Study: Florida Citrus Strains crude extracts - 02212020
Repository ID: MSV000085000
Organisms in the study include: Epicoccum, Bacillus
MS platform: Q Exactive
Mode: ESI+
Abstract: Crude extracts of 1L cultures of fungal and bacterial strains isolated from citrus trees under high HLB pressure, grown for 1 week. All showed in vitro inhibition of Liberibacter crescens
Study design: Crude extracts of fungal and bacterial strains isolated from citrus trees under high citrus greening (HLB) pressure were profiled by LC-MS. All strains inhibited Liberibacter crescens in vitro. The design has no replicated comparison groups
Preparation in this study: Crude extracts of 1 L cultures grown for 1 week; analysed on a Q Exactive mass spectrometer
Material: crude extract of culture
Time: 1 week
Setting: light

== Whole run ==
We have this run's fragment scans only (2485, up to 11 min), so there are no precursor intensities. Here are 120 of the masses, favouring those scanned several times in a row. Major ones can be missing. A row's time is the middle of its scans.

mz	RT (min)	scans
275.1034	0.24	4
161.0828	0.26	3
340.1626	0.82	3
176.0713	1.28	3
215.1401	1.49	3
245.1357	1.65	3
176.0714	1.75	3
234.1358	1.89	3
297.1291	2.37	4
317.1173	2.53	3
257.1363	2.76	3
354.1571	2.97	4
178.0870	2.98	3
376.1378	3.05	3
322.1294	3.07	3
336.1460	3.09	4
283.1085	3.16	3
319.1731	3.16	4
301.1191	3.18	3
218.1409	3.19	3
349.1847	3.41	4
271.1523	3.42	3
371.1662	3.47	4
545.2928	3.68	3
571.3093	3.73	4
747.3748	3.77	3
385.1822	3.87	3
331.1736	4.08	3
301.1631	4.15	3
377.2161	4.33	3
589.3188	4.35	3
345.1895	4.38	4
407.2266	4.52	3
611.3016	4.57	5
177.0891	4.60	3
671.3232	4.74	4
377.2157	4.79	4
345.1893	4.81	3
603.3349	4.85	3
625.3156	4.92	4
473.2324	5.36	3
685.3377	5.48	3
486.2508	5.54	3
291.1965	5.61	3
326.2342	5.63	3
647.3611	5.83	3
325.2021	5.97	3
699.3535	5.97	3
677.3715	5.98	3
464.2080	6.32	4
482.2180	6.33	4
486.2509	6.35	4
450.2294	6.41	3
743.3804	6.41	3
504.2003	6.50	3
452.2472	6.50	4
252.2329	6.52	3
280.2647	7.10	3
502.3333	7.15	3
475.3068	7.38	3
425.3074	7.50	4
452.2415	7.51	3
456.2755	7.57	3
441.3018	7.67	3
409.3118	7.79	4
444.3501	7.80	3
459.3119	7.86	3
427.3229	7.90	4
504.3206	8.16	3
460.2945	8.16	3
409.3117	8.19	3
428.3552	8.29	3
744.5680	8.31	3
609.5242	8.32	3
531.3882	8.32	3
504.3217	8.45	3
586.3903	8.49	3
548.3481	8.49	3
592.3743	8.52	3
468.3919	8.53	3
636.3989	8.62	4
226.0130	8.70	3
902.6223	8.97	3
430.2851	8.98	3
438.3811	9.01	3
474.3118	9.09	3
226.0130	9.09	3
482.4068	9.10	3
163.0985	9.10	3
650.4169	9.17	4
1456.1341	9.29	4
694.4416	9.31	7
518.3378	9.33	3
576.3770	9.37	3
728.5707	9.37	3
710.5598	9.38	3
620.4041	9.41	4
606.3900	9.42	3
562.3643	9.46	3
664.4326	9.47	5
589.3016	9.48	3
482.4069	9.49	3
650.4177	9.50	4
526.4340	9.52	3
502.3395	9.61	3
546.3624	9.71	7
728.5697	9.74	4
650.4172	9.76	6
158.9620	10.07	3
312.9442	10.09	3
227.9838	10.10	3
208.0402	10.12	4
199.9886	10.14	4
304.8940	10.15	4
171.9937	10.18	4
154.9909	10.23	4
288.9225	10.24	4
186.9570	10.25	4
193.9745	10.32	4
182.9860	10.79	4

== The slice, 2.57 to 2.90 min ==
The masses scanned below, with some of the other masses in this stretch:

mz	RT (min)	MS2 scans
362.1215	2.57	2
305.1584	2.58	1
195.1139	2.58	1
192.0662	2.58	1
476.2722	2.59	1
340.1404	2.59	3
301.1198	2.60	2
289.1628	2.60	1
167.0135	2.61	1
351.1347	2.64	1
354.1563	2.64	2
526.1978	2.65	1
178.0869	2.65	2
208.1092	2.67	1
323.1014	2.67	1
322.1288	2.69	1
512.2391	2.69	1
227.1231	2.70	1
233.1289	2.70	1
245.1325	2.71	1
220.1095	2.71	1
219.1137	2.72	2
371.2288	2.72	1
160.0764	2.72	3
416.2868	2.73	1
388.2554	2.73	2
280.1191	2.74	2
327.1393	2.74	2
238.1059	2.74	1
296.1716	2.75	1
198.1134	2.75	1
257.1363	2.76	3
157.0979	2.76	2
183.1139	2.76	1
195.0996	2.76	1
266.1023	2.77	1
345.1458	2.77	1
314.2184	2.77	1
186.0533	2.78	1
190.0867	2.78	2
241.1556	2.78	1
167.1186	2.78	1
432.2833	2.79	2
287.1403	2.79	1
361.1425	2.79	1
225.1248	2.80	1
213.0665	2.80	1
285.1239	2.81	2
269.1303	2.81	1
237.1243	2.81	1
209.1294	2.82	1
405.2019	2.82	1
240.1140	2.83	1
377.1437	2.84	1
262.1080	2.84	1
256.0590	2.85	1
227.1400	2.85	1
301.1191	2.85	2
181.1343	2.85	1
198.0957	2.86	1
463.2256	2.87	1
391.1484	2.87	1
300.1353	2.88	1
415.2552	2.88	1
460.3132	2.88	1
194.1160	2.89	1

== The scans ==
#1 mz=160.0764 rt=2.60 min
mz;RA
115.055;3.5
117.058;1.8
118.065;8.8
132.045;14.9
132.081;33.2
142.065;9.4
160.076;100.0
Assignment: Composition C10H10NO+; not identified further.
Fragment ions:
115.055 C9H7+
118.065 C8H8N+
132.045 C8H6NO+
132.081 C9H10N+
142.065 C10H8N+
160.076 precursor

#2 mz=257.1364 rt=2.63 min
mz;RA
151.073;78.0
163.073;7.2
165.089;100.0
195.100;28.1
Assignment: Ion formula probably C9H17N6O3+.
Ranked candidates for C9H16N6O3 [M+H]+:
COCNc1nc(NCC=O)nc(NCOC)n1 (11%)
N-[4,6-bis(methoxymethylamino)-1,3,5-triazin-2-yl]acetamide, COCNc1nc(NCOC)nc(NC(C)=O)n1 (5%)
not listed (84%)
Fragment ions:
163.073 C6H7N6+
165.089 C6H9N6+
195.100 C7H11N6O+

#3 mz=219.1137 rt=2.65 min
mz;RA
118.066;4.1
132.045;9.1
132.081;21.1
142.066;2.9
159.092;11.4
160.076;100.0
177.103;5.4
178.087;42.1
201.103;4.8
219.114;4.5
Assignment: Composition C12H15N2O2+; not identified further. Likely class: Indoles and derivatives.
Fragment ions:
118.066 C8H8N+
132.045 C8H6NO+
132.081 C9H10N+
159.092 C10H11N2+
160.076 C10H10NO+
177.103 C10H13N2O+
178.087 C10H12NO2+
201.103 C12H13N2O+
219.114 precursor

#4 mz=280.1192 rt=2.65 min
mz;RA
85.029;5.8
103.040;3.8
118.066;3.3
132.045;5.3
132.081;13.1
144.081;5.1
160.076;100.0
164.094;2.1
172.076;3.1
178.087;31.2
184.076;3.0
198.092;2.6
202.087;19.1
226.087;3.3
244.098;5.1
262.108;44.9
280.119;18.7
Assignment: Composition C14H18NO5+; not identified further.
Fragment ions:
85.029 C4H5O2+
132.045 C8H6NO+
132.081 C9H10N+
144.081 C10H10N+
160.076 C10H10NO+
178.087 C10H12NO2+
202.087 C12H12NO2+
244.098 C14H14NO3+
262.108 C14H16NO4+
280.119 precursor

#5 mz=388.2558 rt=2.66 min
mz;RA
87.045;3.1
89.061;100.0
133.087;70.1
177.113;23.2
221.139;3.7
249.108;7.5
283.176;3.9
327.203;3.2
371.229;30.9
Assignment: C16H34O9, seen as [M+NH4]+; assigned to Octaethylene glycol, OCCOCCOCCOCCOCCOCCOCCOCCO. Likely class: Organooxygen compounds.
Ranked candidates for C16H34O9 [M+NH4]+:
Octaethylene glycol, OCCOCCOCCOCCOCCOCCOCCOCCO (91%)
not listed (9%)
Fragment ions:
89.061 C4H9O2+ from *CCOCCO
133.087 C6H13O3+ from *CCOCCOCCO
177.113 C8H17O4+ from *CCOCCOCCOCCO
371.229 C16H35O9+

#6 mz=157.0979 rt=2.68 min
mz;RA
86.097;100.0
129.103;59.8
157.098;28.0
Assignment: Likely formula C7H12N2O2 ([M+H]+, ion C7H13N2O2+).
Fragment ions:
86.097 C5H12N+
129.103 C6H13N2O+
157.098 precursor

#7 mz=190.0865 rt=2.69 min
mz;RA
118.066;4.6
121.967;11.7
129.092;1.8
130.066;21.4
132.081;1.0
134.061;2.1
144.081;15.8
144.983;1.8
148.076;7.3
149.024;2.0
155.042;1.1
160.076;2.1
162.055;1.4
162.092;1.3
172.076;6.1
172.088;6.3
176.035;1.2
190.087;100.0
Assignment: Likely formula C11H11NO2 ([M+H]+, ion C11H12NO2+).
Ranked candidates for C11H11NO2 [M+H]+:
Indole-3-propionic acid, O=C(O)CCc1c[nH]c2ccccc12 (7%)
Louisianin A, C=CCc1c[nH]c(=O)c2c1C(=O)CC2 (4%)
not listed (89%)
Fragment ions:
118.066 C8H8N+
130.066 C9H8N+
132.081 C9H10N+
134.061 C8H8NO+
144.081 C10H10N+
148.076 C9H10NO+
160.076 C10H10NO+
162.055 C9H8NO2+
162.092 C10H12NO+
172.076 C11H10NO+
190.087 precursor

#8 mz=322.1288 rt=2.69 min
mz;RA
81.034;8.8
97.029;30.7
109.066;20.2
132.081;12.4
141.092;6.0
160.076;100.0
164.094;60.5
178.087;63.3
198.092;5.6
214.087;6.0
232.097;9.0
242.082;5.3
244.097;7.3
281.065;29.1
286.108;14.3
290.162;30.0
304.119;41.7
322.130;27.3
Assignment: Composition C16H20NO6+; not identified further.
Fragment ions:
81.034 C5H5O+
97.029 C5H5O2+
109.066 C7H9O+
132.081 C9H10N+
141.092 C8H13O2+
160.076 C10H10NO+
178.087 C10H12NO2+
198.092 C13H12NO+
214.087 C13H12NO2+
232.097 C13H14NO3+
242.082 C14H12NO3+
244.097 C14H14NO3+
286.108 C16H16NO4+
304.119 C16H18NO5+
322.130 precursor

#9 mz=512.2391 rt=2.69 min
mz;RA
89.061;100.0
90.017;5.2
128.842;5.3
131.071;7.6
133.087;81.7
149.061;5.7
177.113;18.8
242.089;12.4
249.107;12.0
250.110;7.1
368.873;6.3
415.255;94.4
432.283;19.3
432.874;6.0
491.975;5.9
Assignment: Likely O=S(=O)(O)OCCOCCOCCOCCOCCOCCOCCOCCOCCO (C18H38O13S, [M+NH4]+). Likely class: Organic sulfuric acids and derivatives.
Ranked candidates for C18H38O13S [M+NH4]+:
O=S(=O)(O)OCCOCCOCCOCCOCCOCCOCCOCCOCCO (70%)
not listed (30%)
Fragment ions:
89.061 C4H9O2+ from *CCOCCO
131.071 C6H11O3+
133.087 C6H13O3+ from *CCOCCOCCO
149.061 C9H9O2+
177.113 C8H17O4+ from *CCOCCOCCOCCO
250.110 C13H16NO4+
415.255 C18H39O10+ from *OCCOCCOCCOCCOCCOCCOCCOCCOCCO

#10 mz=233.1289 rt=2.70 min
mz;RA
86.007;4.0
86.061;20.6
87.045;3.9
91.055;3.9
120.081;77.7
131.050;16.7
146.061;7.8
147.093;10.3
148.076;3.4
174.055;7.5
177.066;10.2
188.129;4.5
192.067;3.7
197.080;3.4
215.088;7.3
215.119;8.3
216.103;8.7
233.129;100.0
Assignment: Likely formula C13H16N2O2 ([M+H]+, ion C13H17N2O2+). Likely class: Carboxylic acids and derivatives.
Ranked candidates for C13H16N2O2 [M+H]+:
NC(Cc1ccccc1)C(=O)N1CCCC1=O (in silico) (9%)
3-benzyl-1,6-dimethylpiperazine-2,5-dione, CC1C(=O)NC(Cc2ccccc2)C(=O)N1C (4%)
not listed (87%)
Fragment ions:
86.061 C4H8NO+
87.045 C4H7O2+
91.055 C7H7+
120.081 C8H10N+
131.050 C9H7O+
146.061 C9H8NO+
147.093 C9H11N2+
148.076 C9H10NO+
174.055 C10H8NO2+
177.066 C9H9N2O2+
215.119 C13H15N2O+
216.103 C13H14NO2+
233.129 precursor

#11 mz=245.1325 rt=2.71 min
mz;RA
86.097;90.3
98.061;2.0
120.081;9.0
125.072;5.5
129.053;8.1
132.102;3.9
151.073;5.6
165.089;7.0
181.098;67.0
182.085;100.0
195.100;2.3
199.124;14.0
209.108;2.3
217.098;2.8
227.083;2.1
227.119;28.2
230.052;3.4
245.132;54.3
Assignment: Low-mass fragments fit 125.072 C6H9N2O+, 86.097 C5H12N+. Possible markers: 86.097 (leucine or isoleucine immonium). Formula: undetermined. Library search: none.

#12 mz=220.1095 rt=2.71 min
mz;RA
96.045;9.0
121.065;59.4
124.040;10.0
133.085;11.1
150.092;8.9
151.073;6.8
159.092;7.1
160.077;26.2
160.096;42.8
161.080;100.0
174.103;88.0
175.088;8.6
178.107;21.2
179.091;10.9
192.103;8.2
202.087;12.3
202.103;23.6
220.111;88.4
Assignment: Ion formula probably C11H14N3O2+. A better scan would help confirm this.

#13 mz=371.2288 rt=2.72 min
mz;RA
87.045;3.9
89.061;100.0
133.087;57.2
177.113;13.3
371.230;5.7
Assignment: Comes out with scan 5, and the two masses fit one molecule, C16H34O9, as [M+NH4]+ there and [M+H]+ here. The ion is then C16H35O9+.
Fragment ions:
89.061 C4H9O2+
133.087 C6H13O3+
177.113 C8H17O4+
371.230 precursor

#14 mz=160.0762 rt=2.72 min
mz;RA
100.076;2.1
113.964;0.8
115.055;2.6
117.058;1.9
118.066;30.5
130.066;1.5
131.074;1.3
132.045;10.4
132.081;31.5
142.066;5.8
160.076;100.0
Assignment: Composition C10H10NO+; not identified further.
Fragment ions:
115.055 C9H7+
118.066 C8H8N+
130.066 C9H8N+
132.045 C8H6NO+
132.081 C9H10N+
142.066 C10H8N+
160.076 precursor

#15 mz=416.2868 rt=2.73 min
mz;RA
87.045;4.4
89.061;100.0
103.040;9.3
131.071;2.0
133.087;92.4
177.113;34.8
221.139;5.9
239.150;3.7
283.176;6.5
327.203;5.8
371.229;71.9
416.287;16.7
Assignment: Likely formula C18H38O9 ([M+NH4]+, ion C18H42NO9+). Likely class: Organooxygen compounds.
Ranked candidates for C18H38O9 [M+NH4]+:
3,6,9,12,15,18,21,24-octaoxahexacosan-1-ol, CCOCCOCCOCCOCCOCCOCCOCCOCCO (41%)
not listed (59%)
Fragment ions:
87.045 C4H7O2+
89.061 C4H9O2+
103.040 C4H7O3+
133.087 C6H13O3+
177.113 C8H17O4+
221.139 C10H21O5+
283.176 C12H27O7+
327.203 C14H31O8+
371.229 C16H35O9+
416.287 precursor

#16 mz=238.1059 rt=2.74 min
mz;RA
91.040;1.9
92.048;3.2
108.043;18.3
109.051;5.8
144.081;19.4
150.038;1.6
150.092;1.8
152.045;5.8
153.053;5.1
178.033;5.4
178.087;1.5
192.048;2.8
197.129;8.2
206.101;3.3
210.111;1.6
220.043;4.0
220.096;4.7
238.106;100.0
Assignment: Ion formula probably C10H17NNaO4+.
Fragment ions:
91.040 C3H7O3+
92.048 C4H7NNa+
108.043 C4H7NNaO+
109.051 C3H9O4+
144.081 C10H10N+
150.092 C9H12NO+
153.053 C6H10NaO3+
178.087 C10H12NO2+
210.111 C9H17NNaO3+
220.096 C10H15NNaO3+
238.106 precursor

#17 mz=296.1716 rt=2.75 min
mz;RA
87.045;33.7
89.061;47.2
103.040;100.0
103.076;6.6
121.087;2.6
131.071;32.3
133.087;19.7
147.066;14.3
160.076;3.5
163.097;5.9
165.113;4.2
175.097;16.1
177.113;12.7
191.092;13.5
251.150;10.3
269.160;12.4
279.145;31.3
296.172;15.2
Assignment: Tentatively 1,4,7,10,13,16-hexaoxacyclooctadecan-2-one, O=C1COCCOCCOCCOCCOCCO1 (C12H22O7, [M+NH4]+).
Ranked candidates for C12H22O7 [M+NH4]+:
1,4,7,10,13,16-hexaoxacyclooctadecan-2-one, O=C1COCCOCCOCCOCCOCCO1 (66%)
not listed (34%)
Fragment ions:
87.045 C4H7O2+
89.061 C4H9O2+
103.040 C4H7O3+
103.076 C5H11O2+
131.071 C6H11O3+
133.087 C6H13O3+
147.066 C6H11O4+
163.097 C7H15O4+
165.113 C7H17O4+
175.097 C8H15O4+
177.113 C8H17O4+
191.092 C8H15O5+
251.150 C11H23O6+
269.160 C11H25O7+
279.145 C12H23O7+
296.172 precursor

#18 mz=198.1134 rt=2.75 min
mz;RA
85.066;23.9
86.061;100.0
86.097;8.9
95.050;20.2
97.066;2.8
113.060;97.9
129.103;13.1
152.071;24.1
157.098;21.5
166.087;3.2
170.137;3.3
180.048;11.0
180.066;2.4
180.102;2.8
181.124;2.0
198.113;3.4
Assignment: Likely formula C10H15NO3 ([M+H]+, ion C10H16NO3+).
Ranked candidates for C10H15NO3 [M+H]+:
CC(=O)CCCC(=O)N1CCCC1=O (in silico) (19%)
not listed (81%)
Fragment ions:
85.066 C5H9O+
86.061 C4H8NO+
86.097 C5H12N+
95.050 C6H7O+
113.060 C6H9O2+
152.071 C8H10NO2+
198.113 precursor

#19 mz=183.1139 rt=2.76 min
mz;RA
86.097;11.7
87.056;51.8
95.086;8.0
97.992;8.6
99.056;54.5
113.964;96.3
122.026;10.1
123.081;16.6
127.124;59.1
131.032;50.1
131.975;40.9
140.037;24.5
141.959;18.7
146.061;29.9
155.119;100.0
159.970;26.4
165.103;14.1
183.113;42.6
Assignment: Ion formula probably C9H15N2O2+. Likely class: Carboxylic acids and derivatives.
Fragment ions:
86.097 C5H12N+
87.056 C3H7N2O+
95.086 C7H11+
99.056 C4H7N2O+
123.081 C8H11O+
127.124 C7H15N2+
155.119 C8H15N2O+
165.103 C9H13N2O+
183.113 precursor

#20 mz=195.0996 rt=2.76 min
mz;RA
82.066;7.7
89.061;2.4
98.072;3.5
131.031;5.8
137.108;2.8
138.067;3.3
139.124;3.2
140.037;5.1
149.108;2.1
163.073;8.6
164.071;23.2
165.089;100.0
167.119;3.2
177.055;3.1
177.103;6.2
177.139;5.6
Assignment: Precursor loses CH2O to 165.089. Formula: undetermined. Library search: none.

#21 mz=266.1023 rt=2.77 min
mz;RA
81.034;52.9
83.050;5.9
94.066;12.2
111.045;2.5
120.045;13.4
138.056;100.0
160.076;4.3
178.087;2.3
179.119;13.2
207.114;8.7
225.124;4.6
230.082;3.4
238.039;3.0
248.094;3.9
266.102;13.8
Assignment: Ion formula probably C13H16NO5+.
Fragment ions:
81.034 C5H5O+
83.050 C5H7O+
94.066 C6H8N+
120.045 C7H6NO+
138.056 C7H8NO2+
160.076 C10H10NO+
266.102 precursor

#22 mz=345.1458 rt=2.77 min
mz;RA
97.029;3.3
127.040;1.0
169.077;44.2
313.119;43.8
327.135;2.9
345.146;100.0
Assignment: Likely formula C18H20N2O5 ([M+H]+, ion C18H21N2O5+).
Fragment ions:
97.029 C5H5O2+
169.077 C11H9N2+
313.119 C17H17N2O4+
327.135 C18H19N2O4+
345.146 precursor

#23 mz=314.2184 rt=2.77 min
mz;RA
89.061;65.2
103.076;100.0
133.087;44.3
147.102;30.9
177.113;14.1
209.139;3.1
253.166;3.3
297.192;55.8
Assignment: Likely hexaethylene glycol monomethyl ether, COCCOCCOCCOCCOCCOCCO (C13H28O7, [M+NH4]+). Likely class: Organooxygen compounds.
Ranked candidates for C13H28O7 [M+NH4]+:
hexaethylene glycol monomethyl ether, COCCOCCOCCOCCOCCOCCO (80%)
not listed (20%)
Fragment ions:
89.061 C4H9O2+
103.076 C5H11O2+ from *CCOCCOC
133.087 C6H13O3+
147.102 C7H15O3+ from *CCOCCOCCOC
297.192 C13H29O7+

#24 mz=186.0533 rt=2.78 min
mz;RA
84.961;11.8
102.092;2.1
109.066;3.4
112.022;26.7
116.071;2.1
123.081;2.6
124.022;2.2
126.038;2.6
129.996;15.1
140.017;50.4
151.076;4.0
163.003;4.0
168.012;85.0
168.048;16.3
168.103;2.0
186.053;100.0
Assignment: Ion formula probably C9H9NNaO2+. Another ion of the same compound would help confirm this.

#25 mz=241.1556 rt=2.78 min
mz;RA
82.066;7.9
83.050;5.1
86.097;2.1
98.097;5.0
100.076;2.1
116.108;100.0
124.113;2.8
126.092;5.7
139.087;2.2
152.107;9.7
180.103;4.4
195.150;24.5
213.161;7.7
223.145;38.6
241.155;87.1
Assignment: Likely formula C12H20N2O3 ([M+H]+, ion C12H21N2O3+). Likely class: Carboxylic acids and derivatives.
Fragment ions:
82.066 C5H8N+
83.050 C5H7O+
98.097 C6H12N+
116.108 C6H14NO+
126.092 C7H12NO+
152.107 C9H14NO+
180.103 C10H14NO2+
195.150 C11H19N2O+
213.161 C11H21N2O2+
223.145 C12H19N2O2+
241.155 precursor

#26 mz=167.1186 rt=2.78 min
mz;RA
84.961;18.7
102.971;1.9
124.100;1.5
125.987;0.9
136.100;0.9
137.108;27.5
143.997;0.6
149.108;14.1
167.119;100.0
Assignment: Composition C9H15N2O+; not identified further.
Fragment ions:
137.108 C8H13N2+
149.108 C9H13N2+
167.119 precursor

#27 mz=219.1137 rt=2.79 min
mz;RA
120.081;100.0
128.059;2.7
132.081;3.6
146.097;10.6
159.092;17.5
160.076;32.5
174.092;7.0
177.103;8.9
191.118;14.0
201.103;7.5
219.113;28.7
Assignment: Likely formula C12H14N2O2 ([M+H]+, ion C12H15N2O2+). Likely class: Carboxylic acids and derivatives.
Ranked candidates for C12H14N2O2 [M+H]+:
Cyclo(L-Phe-Ala), CC1NC(=O)C(Cc2ccccc2)NC1=O (31%)
not listed (69%)
Fragment ions:
120.081 C8H10N+
146.097 C10H12N+
159.092 C10H11N2+
160.076 C10H10NO+
174.092 C11H12NO+
177.103 C10H13N2O+
191.118 C11H15N2O+
201.103 C12H13N2O+
219.113 precursor

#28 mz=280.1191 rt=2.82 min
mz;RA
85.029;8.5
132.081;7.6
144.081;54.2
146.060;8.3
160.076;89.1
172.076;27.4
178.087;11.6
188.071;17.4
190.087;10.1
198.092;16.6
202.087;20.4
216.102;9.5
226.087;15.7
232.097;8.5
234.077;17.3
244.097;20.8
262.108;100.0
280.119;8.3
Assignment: Composition C14H18NO5+; not identified further.
Fragment ions:
85.029 C4H5O2+
132.081 C9H10N+
144.081 C10H10N+
146.060 C9H8NO+
160.076 C10H10NO+
172.076 C11H10NO+
178.087 C10H12NO2+
188.071 C11H10NO2+
190.087 C11H12NO2+
198.092 C13H12NO+
202.087 C12H12NO2+
216.102 C13H14NO2+
226.087 C14H12NO2+
232.097 C13H14NO3+
234.077 C12H12NO4+
244.097 C14H14NO3+
262.108 C14H16NO4+
280.119 precursor

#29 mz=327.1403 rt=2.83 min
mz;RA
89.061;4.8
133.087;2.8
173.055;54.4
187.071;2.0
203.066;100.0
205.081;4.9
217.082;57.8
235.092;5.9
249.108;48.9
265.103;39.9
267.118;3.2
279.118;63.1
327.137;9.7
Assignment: Ion formula probably C10H20N6NaO5+.
Fragment ions:
89.061 C4H9O2+
235.092 C7H12N6NaO2+
249.108 C8H14N6NaO2+
265.103 C8H14N6NaO3+
279.118 C9H16N6NaO3+
327.137 precursor

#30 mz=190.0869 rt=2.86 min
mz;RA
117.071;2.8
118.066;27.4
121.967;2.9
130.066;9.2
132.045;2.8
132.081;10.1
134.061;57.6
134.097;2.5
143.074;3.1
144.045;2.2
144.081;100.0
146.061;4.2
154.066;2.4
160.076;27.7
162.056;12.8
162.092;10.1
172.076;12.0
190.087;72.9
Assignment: Composition C11H12NO2+; not identified further.
Fragment ions:
118.066 C8H8N+
130.066 C9H8N+
132.081 C9H10N+
134.061 C8H8NO+
144.081 C10H10N+
146.061 C9H8NO+
160.076 C10H10NO+
162.056 C9H8NO2+
162.092 C10H12NO+
172.076 C11H10NO+
190.087 precursor

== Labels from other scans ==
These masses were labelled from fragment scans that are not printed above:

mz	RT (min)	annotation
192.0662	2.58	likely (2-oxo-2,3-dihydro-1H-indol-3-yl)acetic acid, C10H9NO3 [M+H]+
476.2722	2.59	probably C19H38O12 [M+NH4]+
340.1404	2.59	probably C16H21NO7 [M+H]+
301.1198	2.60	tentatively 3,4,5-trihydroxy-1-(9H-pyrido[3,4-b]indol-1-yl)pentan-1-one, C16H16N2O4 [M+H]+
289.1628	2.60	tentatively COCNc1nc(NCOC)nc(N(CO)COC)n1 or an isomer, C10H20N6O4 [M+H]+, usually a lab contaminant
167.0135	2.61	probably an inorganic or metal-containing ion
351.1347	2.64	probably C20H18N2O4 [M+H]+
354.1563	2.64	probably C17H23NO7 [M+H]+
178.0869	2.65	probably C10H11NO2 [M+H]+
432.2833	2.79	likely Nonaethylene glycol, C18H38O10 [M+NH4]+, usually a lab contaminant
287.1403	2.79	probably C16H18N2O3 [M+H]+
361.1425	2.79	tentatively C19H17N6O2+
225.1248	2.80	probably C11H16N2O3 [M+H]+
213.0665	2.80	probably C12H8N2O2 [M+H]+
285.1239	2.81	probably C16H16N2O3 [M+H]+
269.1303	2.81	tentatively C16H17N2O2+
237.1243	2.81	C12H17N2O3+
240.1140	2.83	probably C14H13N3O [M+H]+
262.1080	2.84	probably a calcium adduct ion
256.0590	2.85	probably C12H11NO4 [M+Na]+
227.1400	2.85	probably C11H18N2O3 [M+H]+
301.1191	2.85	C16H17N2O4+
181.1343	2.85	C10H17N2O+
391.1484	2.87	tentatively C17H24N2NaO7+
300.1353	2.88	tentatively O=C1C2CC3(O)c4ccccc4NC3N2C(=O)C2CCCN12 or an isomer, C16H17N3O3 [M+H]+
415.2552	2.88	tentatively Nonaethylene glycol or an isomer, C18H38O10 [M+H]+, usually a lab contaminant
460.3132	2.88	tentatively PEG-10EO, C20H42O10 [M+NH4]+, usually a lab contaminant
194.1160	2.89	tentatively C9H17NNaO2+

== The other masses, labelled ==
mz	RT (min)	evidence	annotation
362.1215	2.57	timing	probably [M+Na]+ of the molecule that gives 340.1404 (C16H21NO7)
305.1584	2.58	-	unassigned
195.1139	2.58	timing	probably [M+NH4]+ of the molecule that gives 178.0869 (C10H11NO2)
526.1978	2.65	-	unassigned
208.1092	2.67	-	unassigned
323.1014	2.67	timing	probably [M+Na]+ of the molecule that gives 301.1198 (C16H16N2O4)
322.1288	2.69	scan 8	C16H20NO6+
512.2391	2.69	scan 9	likely O=S(=O)(O)OCCOCCOCCOCCOCCOCCOCCOCCOCCO, C18H38O13S [M+NH4]+, usually a lab contaminant
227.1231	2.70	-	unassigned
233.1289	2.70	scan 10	probably C13H16N2O2 [M+H]+
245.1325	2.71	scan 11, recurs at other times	unassigned (perhaps background, or a peak's tail)
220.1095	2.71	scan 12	tentatively C11H14N3O2+
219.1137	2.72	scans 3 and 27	probably C12H14N2O2 [M+H]+
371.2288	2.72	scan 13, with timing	probably [M+H]+ of the molecule that gives 388.2554 (Octaethylene glycol), usually a lab contaminant
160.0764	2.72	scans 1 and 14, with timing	probably [M+H-H2O]+ of the molecule that gives 178.0869 (C10H11NO2)
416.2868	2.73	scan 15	probably C18H38O9 [M+NH4]+, in a PEG-type series, so probably a contaminant
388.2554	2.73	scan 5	Octaethylene glycol, C16H34O9 [M+NH4]+, usually a lab contaminant
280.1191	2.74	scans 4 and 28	C14H18NO5+
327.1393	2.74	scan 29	tentatively C10H20N6NaO5+
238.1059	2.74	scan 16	tentatively C10H17NNaO4+
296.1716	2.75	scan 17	tentatively 1,4,7,10,13,16-hexaoxacyclooctadecan-2-one, C12H22O7 [M+NH4]+, usually a lab contaminant
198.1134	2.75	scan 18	probably C10H15NO3 [M+H]+
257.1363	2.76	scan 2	tentatively C9H17N6O3+
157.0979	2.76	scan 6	probably C7H12N2O2 [M+H]+
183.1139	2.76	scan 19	tentatively C9H15N2O2+
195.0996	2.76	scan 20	unassigned
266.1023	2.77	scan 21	tentatively C13H16NO5+
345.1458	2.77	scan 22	probably C18H20N2O5 [M+H]+
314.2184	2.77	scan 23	likely hexaethylene glycol monomethyl ether, C13H28O7 [M+NH4]+, usually a lab contaminant
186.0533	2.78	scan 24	tentatively C9H9NNaO2+
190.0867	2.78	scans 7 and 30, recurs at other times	probably C11H11NO2 [M+H]+ (perhaps background, or a peak's tail)
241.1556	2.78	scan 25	probably C12H20N2O3 [M+H]+
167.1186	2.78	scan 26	C9H15N2O+
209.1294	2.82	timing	probably [M+H-H2O]+ of the molecule that gives 227.1400 (C11H18N2O3)
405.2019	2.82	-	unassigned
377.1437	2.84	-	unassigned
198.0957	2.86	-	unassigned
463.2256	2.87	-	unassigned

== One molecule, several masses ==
- At 2.59 min, 2 masses probably come from one molecule, C16H21NO7: 340.1404 [M+H]+ and 362.1215 [M+Na]+.
- At 2.60 min, 2 masses probably come from one molecule, tentatively 3,4,5-trihydroxy-1-(9H-pyrido[3,4-b]indol-1-yl)pentan-1-one (C16H16N2O4): 301.1198 [M+H]+ and 323.1014 [M+Na]+.
- At 2.65 min, 3 masses probably come from one molecule, C10H11NO2: 178.0869 [M+H]+, 195.1139 [M+NH4]+ and 160.0764 [M+H-H2O]+.
- At 2.73 min, 2 masses probably come from one molecule, Octaethylene glycol (C16H34O9), usually a lab contaminant: 388.2554 [M+NH4]+ and 371.2288 [M+H]+.
- At 2.85 min, 2 masses probably come from one molecule, C11H18N2O3: 227.1400 [M+H]+ and 209.1294 [M+H-H2O]+.